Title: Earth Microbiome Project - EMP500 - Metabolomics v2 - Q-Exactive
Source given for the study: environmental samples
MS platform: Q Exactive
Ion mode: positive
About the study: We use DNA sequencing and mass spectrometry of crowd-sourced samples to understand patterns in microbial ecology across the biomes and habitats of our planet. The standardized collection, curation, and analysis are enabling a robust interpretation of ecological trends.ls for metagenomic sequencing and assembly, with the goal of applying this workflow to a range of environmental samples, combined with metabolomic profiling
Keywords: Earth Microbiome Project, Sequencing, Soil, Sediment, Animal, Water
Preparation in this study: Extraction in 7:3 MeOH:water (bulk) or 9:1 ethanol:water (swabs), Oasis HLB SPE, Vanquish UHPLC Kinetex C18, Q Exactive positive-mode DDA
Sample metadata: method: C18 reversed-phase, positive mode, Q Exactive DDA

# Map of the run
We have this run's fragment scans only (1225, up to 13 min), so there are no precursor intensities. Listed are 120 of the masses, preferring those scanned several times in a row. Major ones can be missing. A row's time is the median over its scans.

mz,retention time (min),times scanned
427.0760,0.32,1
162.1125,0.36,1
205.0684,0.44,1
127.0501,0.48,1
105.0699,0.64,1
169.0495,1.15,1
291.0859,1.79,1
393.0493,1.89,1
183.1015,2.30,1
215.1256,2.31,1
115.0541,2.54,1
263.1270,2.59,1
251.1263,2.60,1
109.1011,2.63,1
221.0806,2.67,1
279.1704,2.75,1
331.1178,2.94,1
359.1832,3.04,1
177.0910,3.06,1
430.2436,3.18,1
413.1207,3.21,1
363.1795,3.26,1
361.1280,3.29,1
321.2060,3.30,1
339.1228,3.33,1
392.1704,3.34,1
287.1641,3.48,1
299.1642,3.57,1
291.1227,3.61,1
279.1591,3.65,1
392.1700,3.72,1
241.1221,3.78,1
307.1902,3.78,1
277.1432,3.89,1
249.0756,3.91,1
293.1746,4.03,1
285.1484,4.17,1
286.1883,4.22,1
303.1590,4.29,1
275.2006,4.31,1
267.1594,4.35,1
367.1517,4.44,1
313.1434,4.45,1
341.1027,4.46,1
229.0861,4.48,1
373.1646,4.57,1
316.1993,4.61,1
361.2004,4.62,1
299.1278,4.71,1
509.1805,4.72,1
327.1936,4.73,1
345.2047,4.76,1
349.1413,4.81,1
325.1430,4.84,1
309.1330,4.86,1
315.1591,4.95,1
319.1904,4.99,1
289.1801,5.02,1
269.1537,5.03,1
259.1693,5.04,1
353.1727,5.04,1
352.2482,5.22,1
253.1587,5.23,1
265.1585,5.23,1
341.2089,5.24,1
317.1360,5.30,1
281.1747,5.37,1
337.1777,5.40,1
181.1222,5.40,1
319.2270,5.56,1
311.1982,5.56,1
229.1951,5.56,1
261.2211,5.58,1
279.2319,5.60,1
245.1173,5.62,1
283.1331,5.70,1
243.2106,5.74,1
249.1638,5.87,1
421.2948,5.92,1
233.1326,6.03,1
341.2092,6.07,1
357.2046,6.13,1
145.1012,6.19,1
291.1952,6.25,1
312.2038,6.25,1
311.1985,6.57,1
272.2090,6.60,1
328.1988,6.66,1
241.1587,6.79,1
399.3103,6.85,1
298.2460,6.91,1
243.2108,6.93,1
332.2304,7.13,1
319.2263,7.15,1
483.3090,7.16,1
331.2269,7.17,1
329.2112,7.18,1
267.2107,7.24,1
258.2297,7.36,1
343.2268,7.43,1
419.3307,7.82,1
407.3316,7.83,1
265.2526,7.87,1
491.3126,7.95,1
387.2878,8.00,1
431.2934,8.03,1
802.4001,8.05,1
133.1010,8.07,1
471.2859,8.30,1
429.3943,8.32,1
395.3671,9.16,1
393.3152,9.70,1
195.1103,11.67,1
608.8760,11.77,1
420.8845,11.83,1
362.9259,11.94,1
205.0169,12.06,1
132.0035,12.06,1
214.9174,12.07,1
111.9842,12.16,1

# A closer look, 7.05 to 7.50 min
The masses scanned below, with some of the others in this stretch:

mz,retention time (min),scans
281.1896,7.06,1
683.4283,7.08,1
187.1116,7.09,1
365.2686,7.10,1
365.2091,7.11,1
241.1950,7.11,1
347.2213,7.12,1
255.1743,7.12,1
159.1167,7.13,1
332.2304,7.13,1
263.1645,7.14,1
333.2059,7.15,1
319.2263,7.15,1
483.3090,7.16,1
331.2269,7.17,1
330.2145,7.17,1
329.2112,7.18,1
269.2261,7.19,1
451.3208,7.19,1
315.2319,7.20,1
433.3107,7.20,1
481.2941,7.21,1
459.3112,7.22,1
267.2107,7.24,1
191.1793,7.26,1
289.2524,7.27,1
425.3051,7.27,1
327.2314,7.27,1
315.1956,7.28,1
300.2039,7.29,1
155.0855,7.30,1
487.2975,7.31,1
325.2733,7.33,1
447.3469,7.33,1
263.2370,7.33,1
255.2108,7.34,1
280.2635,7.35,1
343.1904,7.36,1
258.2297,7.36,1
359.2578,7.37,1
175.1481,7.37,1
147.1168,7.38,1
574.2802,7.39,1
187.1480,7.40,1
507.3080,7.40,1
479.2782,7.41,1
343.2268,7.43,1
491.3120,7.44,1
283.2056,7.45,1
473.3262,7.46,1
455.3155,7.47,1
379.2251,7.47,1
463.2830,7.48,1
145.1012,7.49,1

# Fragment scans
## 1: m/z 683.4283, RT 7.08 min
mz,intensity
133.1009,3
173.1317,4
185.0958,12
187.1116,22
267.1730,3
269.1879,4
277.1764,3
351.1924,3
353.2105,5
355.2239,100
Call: Not annotated.

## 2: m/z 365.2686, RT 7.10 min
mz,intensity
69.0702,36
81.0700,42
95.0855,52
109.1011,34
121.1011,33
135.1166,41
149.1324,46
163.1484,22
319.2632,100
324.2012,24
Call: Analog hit: bempedoic acid | CC(C)(CCCCCC(O)CCCCCC(C)(C)C(=O)O)C(=O)O | [M+H-2H2O]+ | delta +56.0262 | +C3H4O. Ion formula C22H37O4+. The link is tentative.
Peaks: 69.0702 = C5H9+; 81.0700 = C6H9+; 95.0855 = C7H11+; 109.1011 = C8H13+; 135.1166 = C10H15+; 149.1324 = C11H17+; 163.1484 = C12H19+; 319.2632 = C21H35O2+ (CH2O2 lost)

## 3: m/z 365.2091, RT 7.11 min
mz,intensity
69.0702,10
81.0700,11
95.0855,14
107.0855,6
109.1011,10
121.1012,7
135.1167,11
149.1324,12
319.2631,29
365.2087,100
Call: Best ion formula, uncertain: C22H30NaO3+.
Peaks: 69.0702 = C5H9+; 81.0700 = C6H9+; 95.0855 = C7H11+; 107.0855 = C8H11+; 109.1011 = C8H13+; 135.1167 = C10H15+; 149.1324 = C11H17+; 365.2087 = precursor

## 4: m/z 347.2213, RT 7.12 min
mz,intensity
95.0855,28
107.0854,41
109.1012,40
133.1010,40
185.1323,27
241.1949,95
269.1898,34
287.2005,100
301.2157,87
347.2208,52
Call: Ion formula C21H31O4+; adduct and structure open. Likely class: Prenol lipids.
Peaks: 95.0855 = C7H11+; 107.0854 = C8H11+; 109.1012 = C8H13+; 185.1323 = C14H17+; 241.1949 = C18H25+; 269.1898 = C19H25O+ (C2H6O3 lost); 287.2005 = C19H27O2+ (C2H4O2 lost); 301.2157 = C20H29O2+ (CH2O2 lost); 347.2208 = precursor

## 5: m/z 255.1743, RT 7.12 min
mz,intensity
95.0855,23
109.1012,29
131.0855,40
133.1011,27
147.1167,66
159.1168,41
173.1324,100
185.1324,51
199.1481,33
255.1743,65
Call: Ion formula C18H23O+; adduct and structure open.
Peaks: 95.0855 = C7H11+; 109.1012 = C8H13+; 173.1324 = C13H17+ (C5H6O lost); 185.1324 = C14H17+ (C4H6O lost); 199.1481 = C15H19+ (C3H4O lost); 255.1743 = precursor

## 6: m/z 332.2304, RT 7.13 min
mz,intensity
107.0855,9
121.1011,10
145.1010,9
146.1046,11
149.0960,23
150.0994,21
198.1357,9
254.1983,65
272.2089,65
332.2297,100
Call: Losses from the precursor: C2H4O2 to 272.2089. Low-mass fragments fit 149.0960 C10H13O+, 107.0855 C8H11+.

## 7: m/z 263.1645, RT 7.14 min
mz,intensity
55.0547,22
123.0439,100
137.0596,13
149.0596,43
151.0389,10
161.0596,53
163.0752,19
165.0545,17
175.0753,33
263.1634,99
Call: Ion formula C16H23O3+; adduct and structure open.
Peaks: 55.0547 = C4H7+; 123.0439 = C7H7O2+; 137.0596 = C8H9O2+; 149.0596 = C9H9O2+; 151.0389 = C8H7O3+; 161.0596 = C10H9O2+; 163.0752 = C10H11O2+; 165.0545 = C9H9O3+ (C7H14 lost); 175.0753 = C11H11O2+ (C5H12O lost); 263.1634 = precursor

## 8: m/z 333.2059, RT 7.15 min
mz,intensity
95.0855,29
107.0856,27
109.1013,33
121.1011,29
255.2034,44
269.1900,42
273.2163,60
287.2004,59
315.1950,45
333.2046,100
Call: Ion formula C20H29O4+; adduct and structure open.
Peaks: 95.0855 = C7H11+; 107.0856 = C8H11+; 109.1013 = C8H13+; 269.1900 = C19H25O+ (CH2O2 + H2O lost); 287.2004 = C19H27O2+ (CH2O2 lost); 315.1950 = C20H27O3+ (H2O lost); 333.2046 = precursor

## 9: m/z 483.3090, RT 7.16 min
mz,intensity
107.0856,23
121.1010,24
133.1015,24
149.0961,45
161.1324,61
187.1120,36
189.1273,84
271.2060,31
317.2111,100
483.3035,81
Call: Formula candidates: C30H43O5+, score 0.75. Assuming C30H43O5+: peaks explained: 317.2111 C20H29O3+, 271.2060 C19H27O+, 189.1273 C13H17O+, 187.1120 C13H15O+, 161.1324 C12H17+, 149.0961 C10H13O+, 107.0856 C8H11+. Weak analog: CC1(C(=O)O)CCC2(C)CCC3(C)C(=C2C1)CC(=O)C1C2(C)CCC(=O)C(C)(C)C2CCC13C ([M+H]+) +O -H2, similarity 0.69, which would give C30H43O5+.

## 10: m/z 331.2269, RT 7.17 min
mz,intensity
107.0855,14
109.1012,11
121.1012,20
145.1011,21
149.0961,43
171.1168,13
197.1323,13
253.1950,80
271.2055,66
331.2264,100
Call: Ion formula C21H31O3+; adduct and structure open. Likely class: Prenol lipids.
Peaks: 107.0855 = C8H11+; 109.1012 = C8H13+; 149.0961 = C10H13O+; 171.1168 = C13H15+; 197.1323 = C15H17+; 253.1950 = C19H25+ (C2H6O3 lost); 271.2055 = C19H27O+ (C2H4O2 lost); 331.2264 = precursor

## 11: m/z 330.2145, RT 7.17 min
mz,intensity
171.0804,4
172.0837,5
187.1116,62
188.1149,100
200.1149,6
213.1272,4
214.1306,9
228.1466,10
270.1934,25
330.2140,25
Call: Ion formula C21H29O3+; adduct and structure open. What was isolated is the M+1 isotope of that ion.

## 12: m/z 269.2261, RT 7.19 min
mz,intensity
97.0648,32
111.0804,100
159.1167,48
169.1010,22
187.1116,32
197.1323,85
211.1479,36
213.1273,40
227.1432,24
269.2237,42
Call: Best ion formula, uncertain: C20H29+.
Peaks: 169.1010 = C13H13+; 197.1323 = C15H17+ (C5H12 lost); 211.1479 = C16H19+ (C4H10 lost); 269.2237 = precursor

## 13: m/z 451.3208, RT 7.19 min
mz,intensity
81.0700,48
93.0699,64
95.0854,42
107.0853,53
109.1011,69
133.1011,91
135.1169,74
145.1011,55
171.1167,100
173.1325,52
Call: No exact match. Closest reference: enoxolone, CC1(C(=O)O)CCC2(C)CCC3(C)C(=CC(=O)C4C5(C)CCC(O)C(C)(C)C5CCC43C)C2C1 ([M+H-H2O]+ 453.3363), shifted by -2.0157 (-H2). Ion formula C30H43O3+. The formula is firmer than the structure.
Peaks: 81.0700 = C6H9+; 93.0699 = C7H9+; 95.0854 = C7H11+; 107.0853 = C8H11+; 109.1011 = C8H13+; 135.1169 = C10H15+; 171.1167 = C13H15+; 173.1325 = C13H17+

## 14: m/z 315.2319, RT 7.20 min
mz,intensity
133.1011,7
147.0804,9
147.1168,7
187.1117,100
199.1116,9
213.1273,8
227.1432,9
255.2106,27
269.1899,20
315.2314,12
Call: Ion formula C21H31O2+; adduct and structure open.
Peaks: 147.0804 = C10H11O+; 187.1117 = C13H15O+; 199.1116 = C14H15O+; 213.1273 = C15H17O+; 227.1432 = C16H19O+ (C5H12O lost); 255.2106 = C19H27+ (C2H4O2 lost); 269.1899 = C19H25O+ (C2H6O lost); 315.2314 = precursor

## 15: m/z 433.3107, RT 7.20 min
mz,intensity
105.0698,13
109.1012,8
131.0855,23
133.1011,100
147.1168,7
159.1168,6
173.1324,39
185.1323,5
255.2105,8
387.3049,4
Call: Ion formula C30H41O2+; adduct and structure open.
Peaks: 105.0698 = C8H9+; 109.1012 = C8H13+; 173.1324 = C13H17+; 185.1323 = C14H17+; 255.2105 = C19H27+; 387.3049 = C29H39+ (CH2O2 lost)

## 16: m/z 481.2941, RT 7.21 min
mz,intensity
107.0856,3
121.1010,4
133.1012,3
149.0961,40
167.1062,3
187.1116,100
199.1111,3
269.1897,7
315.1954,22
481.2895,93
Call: Best ion formula, uncertain: C28H42NaO5+. Another ion of the same compound would help confirm this.
Peaks: 149.0961 = C10H13O+; 187.1116 = C13H15O+; 269.1897 = C19H25O+; 315.1954 = C20H27O3+; 481.2895 = precursor

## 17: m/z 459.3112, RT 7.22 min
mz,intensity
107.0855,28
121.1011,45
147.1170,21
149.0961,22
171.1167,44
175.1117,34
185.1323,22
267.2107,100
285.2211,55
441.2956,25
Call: Best ion formula, uncertain: C28H43O5+.
Peaks: 107.0855 = C8H11+; 149.0961 = C10H13O+; 171.1167 = C13H15+; 175.1117 = C12H15O+; 185.1323 = C14H17+; 267.2107 = C20H27+; 285.2211 = C20H29O+

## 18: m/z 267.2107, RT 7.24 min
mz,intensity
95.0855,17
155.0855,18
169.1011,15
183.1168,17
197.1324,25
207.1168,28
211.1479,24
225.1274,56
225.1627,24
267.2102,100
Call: Ion formula C20H27+; adduct and structure open.
Peaks: 95.0855 = C7H11+; 155.0855 = C12H11+; 169.1011 = C13H13+ (C7H14 lost); 183.1168 = C14H15+ (C6H12 lost); 197.1324 = C15H17+ (C5H10 lost); 211.1479 = C16H19+ (C4H8 lost); 267.2102 = precursor

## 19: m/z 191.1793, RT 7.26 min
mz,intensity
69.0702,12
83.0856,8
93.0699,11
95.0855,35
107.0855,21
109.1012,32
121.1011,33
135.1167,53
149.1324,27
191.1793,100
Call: Ion formula C14H23+; adduct and structure open.
Peaks: 69.0702 = C5H9+; 83.0856 = C6H11+; 93.0699 = C7H9+ (C7H14 lost); 95.0855 = C7H11+ (C7H12 lost); 107.0855 = C8H11+ (C6H12 lost); 109.1012 = C8H13+ (C6H10 lost); 135.1167 = C10H15+ (C4H8 lost); 149.1324 = C11H17+ (C3H6 lost); 191.1793 = precursor

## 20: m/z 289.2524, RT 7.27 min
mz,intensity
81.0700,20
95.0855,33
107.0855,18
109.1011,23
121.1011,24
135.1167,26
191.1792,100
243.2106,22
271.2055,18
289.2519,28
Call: Ion formula C20H33O+; adduct and structure open.
Peaks: 81.0700 = C6H9+; 95.0855 = C7H11+; 107.0855 = C8H11+; 109.1011 = C8H13+; 135.1167 = C10H15+; 191.1792 = C14H23+ (C6H10O lost); 243.2106 = C18H27+ (C2H6O lost); 289.2519 = precursor

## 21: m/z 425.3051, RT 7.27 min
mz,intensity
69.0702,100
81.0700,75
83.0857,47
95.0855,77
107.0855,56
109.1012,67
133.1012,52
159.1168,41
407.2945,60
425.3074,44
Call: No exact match. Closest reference: enoxolone, CC1(C(=O)O)CCC2(C)CCC3(C)C(=CC(=O)C4C5(C)CCC(O)C(C)(C)C5CCC43C)C2C1 ([M+H-H2O]+ 453.3363), shifted by -28.0313 (-C2H4). That gives C28H41O3+. The scaffold is a hypothesis.
Peaks: 69.0702 = C5H9+; 81.0700 = C6H9+; 83.0857 = C6H11+; 95.0855 = C7H11+; 107.0855 = C8H11+; 109.1012 = C8H13+; 407.2945 = C28H39O2+ (H2O lost); 425.3074 = precursor

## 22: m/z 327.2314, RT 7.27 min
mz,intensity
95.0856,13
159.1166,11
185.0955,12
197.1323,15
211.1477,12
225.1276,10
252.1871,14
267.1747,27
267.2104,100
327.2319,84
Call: Ion formula C22H31O2+; adduct and structure open.
Peaks: 95.0856 = C7H11+; 185.0955 = C13H13O+; 197.1323 = C15H17+; 211.1477 = C16H19+; 225.1276 = C16H17O+; 252.1871 = C19H24+•; 267.1747 = C19H23O+ (C3H8O lost); 267.2104 = C20H27+ (C2H4O2 lost); 327.2319 = precursor

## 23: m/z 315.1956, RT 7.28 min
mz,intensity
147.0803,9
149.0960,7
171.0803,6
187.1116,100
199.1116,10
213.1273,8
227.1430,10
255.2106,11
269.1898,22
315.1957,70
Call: Tentative: 1,4a-dimethyl-9-oxo-7-propan-2-yl-3,4,10,10a-tetrahydro-2H-phenanthrene-1-carboxylic acid (C20H26O3, [M+H]+), C12CC(=O)c3cc(C(C)C)ccc3C1(C)CCCC2(C)C(=O)O, or a close isomer. Compound class: Lipids and lipid-like molecules > Prenol lipids.
Peaks: 147.0803 = C10H11O+; 171.0803 = C12H11O+; 187.1116 = C13H15O+; 199.1116 = C14H15O+; 213.1273 = C15H17O+; 227.1430 = C16H19O+ (C4H8O2 lost); 269.1898 = C19H25O+ (CH2O2 lost); 315.1957 = precursor

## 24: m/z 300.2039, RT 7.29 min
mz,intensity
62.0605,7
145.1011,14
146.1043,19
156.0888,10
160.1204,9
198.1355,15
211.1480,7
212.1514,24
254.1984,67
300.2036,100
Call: Ion formula C20H27O2+; adduct and structure open. What was isolated is the M+1 isotope of that ion.

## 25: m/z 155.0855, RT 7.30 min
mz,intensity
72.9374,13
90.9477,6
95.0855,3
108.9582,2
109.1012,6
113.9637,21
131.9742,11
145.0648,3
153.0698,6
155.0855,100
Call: Ion formula C12H11+; adduct and structure open. May be an in-source fragment.

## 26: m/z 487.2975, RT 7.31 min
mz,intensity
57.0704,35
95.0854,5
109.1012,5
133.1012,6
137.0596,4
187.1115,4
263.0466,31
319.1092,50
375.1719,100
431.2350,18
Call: Best ion formula, uncertain: C29H44O4P+.
Peaks: 57.0704 = C4H9+; 95.0854 = C7H11+; 109.1012 = C8H13+; 187.1115 = C13H15O+; 263.0466 = C13H12O4P+; 319.1092 = C17H20O4P+; 375.1719 = C21H28O4P+; 431.2350 = C25H36O4P+ (C4H8 lost)

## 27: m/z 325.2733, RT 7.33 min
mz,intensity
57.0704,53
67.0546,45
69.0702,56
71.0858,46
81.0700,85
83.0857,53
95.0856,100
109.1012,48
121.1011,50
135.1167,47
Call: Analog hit: FA 18:1 | [M+H]+ | delta +42.0106 | +C2H2O. Formula C20H36O3, [M+H]+. Treat the relationship as a lead only.
Peaks: 57.0704 = C4H9+; 67.0546 = C5H7+; 69.0702 = C5H9+; 71.0858 = C5H11+; 81.0700 = C6H9+; 83.0857 = C6H11+; 95.0856 = C7H11+; 109.1012 = C8H13+; 135.1167 = C10H15+

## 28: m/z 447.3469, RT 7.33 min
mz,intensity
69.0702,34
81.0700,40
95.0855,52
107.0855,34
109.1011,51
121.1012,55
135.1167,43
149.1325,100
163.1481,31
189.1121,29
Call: Ion formula C28H47O4+; adduct and structure open.
Peaks: 69.0702 = C5H9+; 81.0700 = C6H9+; 95.0855 = C7H11+; 107.0855 = C8H11+; 109.1011 = C8H13+; 135.1167 = C10H15+; 149.1325 = C11H17+; 163.1481 = C12H19+; 189.1121 = C9H17O4+

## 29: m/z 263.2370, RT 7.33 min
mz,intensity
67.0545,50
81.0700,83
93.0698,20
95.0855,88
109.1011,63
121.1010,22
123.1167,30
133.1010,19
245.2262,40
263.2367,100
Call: Ion formula C18H31O+; adduct and structure open. Likely class: Fatty Acyls.
Peaks: 67.0545 = C5H7+; 81.0700 = C6H9+; 93.0698 = C7H9+; 95.0855 = C7H11+; 109.1011 = C8H13+; 123.1167 = C9H15+; 245.2262 = C18H29+ (H2O lost); 263.2367 = precursor

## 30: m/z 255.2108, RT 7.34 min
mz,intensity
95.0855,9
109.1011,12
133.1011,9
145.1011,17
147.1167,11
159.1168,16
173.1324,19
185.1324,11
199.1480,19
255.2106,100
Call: Ion formula C19H27+; adduct and structure open.
Peaks: 95.0855 = C7H11+; 109.1011 = C8H13+; 173.1324 = C13H17+ (C6H10 lost); 185.1324 = C14H17+ (C5H10 lost); 199.1480 = C15H19+ (C4H8 lost); 255.2106 = precursor

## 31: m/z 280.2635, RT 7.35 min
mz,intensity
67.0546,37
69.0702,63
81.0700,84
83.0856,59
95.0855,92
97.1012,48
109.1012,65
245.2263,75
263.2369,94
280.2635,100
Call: Ion formula C18H34NO+; adduct and structure open. Likely class: Fatty Acyls.
Peaks: 67.0546 = C5H7+; 69.0702 = C5H9+; 81.0700 = C6H9+; 83.0856 = C6H11+; 95.0855 = C7H11+; 97.1012 = C7H13+; 109.1012 = C8H13+; 245.2263 = C18H29+ (H2O + NH3 lost); 263.2369 = C18H31O+ (NH3 lost); 280.2635 = precursor

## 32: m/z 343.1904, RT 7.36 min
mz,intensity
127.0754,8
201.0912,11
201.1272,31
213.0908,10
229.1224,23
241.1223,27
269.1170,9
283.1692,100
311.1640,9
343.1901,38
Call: Ion formula C21H27O4+; adduct and structure open.
Peaks: 127.0754 = C7H11O2+; 201.0912 = C13H13O2+; 201.1272 = C14H17O+; 213.0908 = C14H13O2+; 229.1224 = C15H17O2+; 241.1223 = C16H17O2+; 269.1170 = C17H17O3+ (C4H10O lost); 283.1692 = C19H23O2+ (C2H4O2 lost); 311.1640 = C20H23O3+ (CH4O lost); 343.1901 = precursor

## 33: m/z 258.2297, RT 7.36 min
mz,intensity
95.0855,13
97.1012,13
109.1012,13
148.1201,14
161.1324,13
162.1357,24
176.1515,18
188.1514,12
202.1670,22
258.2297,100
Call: Ion formula C19H29+; adduct and structure open. What was isolated is the M+1 isotope of that ion.

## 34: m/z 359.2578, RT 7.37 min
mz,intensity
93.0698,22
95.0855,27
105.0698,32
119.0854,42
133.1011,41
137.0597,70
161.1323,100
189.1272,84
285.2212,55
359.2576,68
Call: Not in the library, but it fragments like FA 20:5 ethyl ester offset by +27.9949 = +CO. That gives C23H34O3 ([M+H]+). The scaffold is a hypothesis.
Peaks: 93.0698 = C7H9+; 95.0855 = C7H11+; 105.0698 = C8H9+; 119.0854 = C9H11+; 161.1323 = C12H17+; 189.1272 = C13H17O+; 285.2212 = C20H29O+ (C3H6O2 lost); 359.2576 = precursor

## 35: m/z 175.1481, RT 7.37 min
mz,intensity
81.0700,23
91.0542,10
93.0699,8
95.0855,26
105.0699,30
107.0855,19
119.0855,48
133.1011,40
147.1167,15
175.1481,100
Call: Ion formula C13H19+; adduct and structure open.
Peaks: 81.0700 = C6H9+ (C7H10 lost); 91.0542 = C7H7+ (C6H12 lost); 93.0699 = C7H9+ (C6H10 lost); 95.0855 = C7H11+ (C6H8 lost); 105.0699 = C8H9+ (C5H10 lost); 107.0855 = C8H11+ (C5H8 lost); 119.0855 = C9H11+ (C4H8 lost); 175.1481 = precursor

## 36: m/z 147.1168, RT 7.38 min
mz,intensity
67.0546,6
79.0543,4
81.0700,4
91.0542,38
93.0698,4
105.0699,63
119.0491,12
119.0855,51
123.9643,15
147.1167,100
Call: Ion formula C11H15+; adduct and structure open.
Peaks: 67.0546 = C5H7+ (C6H8 lost); 79.0543 = C6H7+ (C5H8 lost); 81.0700 = C6H9+ (C5H6 lost); 91.0542 = C7H7+ (C4H8 lost); 93.0698 = C7H9+ (C4H6 lost); 105.0699 = C8H9+ (C3H6 lost); 119.0855 = C9H11+ (C2H4 lost)

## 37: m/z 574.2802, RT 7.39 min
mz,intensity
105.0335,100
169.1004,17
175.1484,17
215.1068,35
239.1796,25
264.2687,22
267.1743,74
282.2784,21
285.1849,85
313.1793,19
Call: Likely formula C34H36O7 ([M+NH4]+, ion C34H40NO7+).
Peaks: 105.0335 = C7H5O+; 169.1004 = C13H13+; 175.1484 = C13H19+; 215.1068 = C14H15O2+; 239.1796 = C18H23+; 267.1743 = C19H23O+; 285.1849 = C19H25O2+; 313.1793 = C20H25O3+
Ranked candidates for C34H36O7 [M+NH4]+: Scabronine C, CC(C)C1=C2C3CC(OC(=O)c4ccccc4)C(COC(=O)c4ccccc4)=CC(=O)C3(C)CCC2(C(=O)O)CC1, p=21%; C=C1C2CCC3C4(C)CCCC(C)(C(=O)O)C4C(OC(=O)c4ccccc4)C(=O)C3(C2)C1OC(=O)c1ccccc1 (in silico), p=3%; something else, p=76%

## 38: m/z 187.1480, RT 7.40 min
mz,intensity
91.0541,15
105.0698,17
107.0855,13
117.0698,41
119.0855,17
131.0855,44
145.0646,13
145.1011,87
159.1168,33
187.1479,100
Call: Ion formula C14H19+; adduct and structure open.
Peaks: 91.0541 = C7H7+ (C7H12 lost); 105.0698 = C8H9+ (C6H10 lost); 107.0855 = C8H11+ (C6H8 lost); 117.0698 = C9H9+ (C5H10 lost); 119.0855 = C9H11+ (C5H8 lost); 187.1479 = precursor

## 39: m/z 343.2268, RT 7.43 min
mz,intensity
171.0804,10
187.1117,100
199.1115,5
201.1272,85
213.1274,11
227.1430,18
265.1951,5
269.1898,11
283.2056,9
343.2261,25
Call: Ion formula C22H31O3+; adduct and structure open. Likely class: Prenol lipids.
Peaks: 171.0804 = C12H11O+; 187.1117 = C13H15O+; 199.1115 = C14H15O+; 201.1272 = C14H17O+; 213.1274 = C15H17O+; 227.1430 = C16H19O+; 265.1951 = C20H25+ (C2H6O3 lost); 269.1898 = C19H25O+ (C3H6O2 lost); 283.2056 = C20H27O+ (C2H4O2 lost); 343.2261 = precursor

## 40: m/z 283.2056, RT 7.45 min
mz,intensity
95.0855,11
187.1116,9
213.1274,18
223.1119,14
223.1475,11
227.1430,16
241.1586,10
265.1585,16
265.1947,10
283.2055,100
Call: Ion formula C20H27O+; adduct and structure open.
Peaks: 95.0855 = C7H11+; 187.1116 = C13H15O+ (C7H12 lost); 213.1274 = C15H17O+ (C5H10 lost); 223.1475 = C17H19+ (C3H8O lost); 227.1430 = C16H19O+ (C4H8 lost); 241.1586 = C17H21O+ (C3H6 lost); 265.1947 = C20H25+ (H2O lost); 283.2055 = precursor
Ranked candidates for C20H30O3 [M+H-2H2O]+: CC1=CC(=O)C(O)C(C)=CC(CO)C(C)CC2C=C(C)C2CC1, p=12%; something else, p=88%

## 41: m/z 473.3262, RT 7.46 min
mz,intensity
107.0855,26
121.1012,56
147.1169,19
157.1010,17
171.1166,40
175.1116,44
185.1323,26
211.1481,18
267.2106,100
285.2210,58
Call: Ion formula C29H45O5+; adduct and structure open.
Peaks: 107.0855 = C8H11+; 157.1010 = C12H13+; 171.1166 = C13H15+; 175.1116 = C12H15O+; 185.1323 = C14H17+; 211.1481 = C16H19+; 267.2106 = C20H27+; 285.2210 = C20H29O+

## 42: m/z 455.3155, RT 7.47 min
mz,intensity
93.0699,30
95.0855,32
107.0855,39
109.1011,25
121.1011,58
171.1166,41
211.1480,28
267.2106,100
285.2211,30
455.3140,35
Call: Best ion formula, uncertain: C29H43O4+.
Peaks: 93.0699 = C7H9+; 95.0855 = C7H11+; 107.0855 = C8H11+; 109.1011 = C8H13+; 171.1166 = C13H15+; 211.1480 = C16H19+; 267.2106 = C20H27+; 285.2211 = C20H29O+; 455.3140 = precursor

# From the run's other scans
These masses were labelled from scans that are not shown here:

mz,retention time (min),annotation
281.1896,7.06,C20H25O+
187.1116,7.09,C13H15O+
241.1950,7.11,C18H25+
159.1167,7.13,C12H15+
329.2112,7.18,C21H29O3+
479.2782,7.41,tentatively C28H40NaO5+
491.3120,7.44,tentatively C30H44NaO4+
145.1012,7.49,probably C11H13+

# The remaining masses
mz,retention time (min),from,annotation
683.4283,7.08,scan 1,unlabelled
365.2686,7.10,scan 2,C22H37O4+
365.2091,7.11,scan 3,tentatively C22H30NaO3+
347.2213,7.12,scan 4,C21H31O4+
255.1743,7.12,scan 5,C18H23O+
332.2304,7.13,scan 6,unlabelled
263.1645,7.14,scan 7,C16H23O3+
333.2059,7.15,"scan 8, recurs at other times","C20H29O4+ (perhaps background, or a peak's tail)"
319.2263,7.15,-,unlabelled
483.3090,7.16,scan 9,unlabelled
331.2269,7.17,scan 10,C21H31O3+
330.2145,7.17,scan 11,perhaps an isotope peak of C21H29O3+
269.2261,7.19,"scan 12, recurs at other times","tentatively C20H29+ (perhaps background, or a peak's tail)"
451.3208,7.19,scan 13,C30H43O3+
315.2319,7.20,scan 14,C21H31O2+
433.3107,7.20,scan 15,C30H41O2+
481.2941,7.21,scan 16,tentatively C28H42NaO5+
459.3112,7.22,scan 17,tentatively C28H43O5+
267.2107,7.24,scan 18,C20H27+
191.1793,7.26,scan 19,C14H23+
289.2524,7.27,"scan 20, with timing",probably [M+H-2H2O]+ of the molecule that gives 325.2733 (C20H36O3)
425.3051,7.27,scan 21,C28H41O3+
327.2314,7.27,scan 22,C22H31O2+
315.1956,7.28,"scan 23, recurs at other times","tentatively 1,4a-dimethyl-9-oxo-7-propan-2-yl-3,4,10,10a-tetrahydro-2H-phenanthrene-1-carboxylic acid or an isomer, C20H26O3 [M+H]+ (perhaps background, or a peak's tail)"
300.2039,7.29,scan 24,perhaps an isotope peak of C20H27O2+
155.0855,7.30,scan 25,probably C12H11+
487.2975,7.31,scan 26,tentatively C29H44O4P+
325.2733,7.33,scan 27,probably C20H36O3 [M+H]+
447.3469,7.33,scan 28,C28H47O4+
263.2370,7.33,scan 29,C18H31O+
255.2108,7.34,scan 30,C19H27+
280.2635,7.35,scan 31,C18H34NO+
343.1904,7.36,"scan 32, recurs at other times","C21H27O4+ (perhaps background, or a peak's tail)"
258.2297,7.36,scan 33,perhaps an isotope peak of C19H29+
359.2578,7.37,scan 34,probably C23H34O3 [M+H]+
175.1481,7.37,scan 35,C13H19+
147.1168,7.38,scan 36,C11H15+
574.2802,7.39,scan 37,probably C34H36O7 [M+NH4]+
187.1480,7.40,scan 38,C14H19+
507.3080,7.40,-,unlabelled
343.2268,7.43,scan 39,C22H31O3+
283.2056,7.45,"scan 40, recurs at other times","C20H27O+ (perhaps background, or a peak's tail)"
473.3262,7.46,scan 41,C29H45O5+
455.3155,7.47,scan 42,tentatively C29H43O4+
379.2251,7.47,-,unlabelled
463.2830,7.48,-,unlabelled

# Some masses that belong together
- At 7.33 min, 2 masses probably come from one molecule, C20H36O3: 325.2733 [M+H]+ and 289.2524 [M+H-2H2O]+.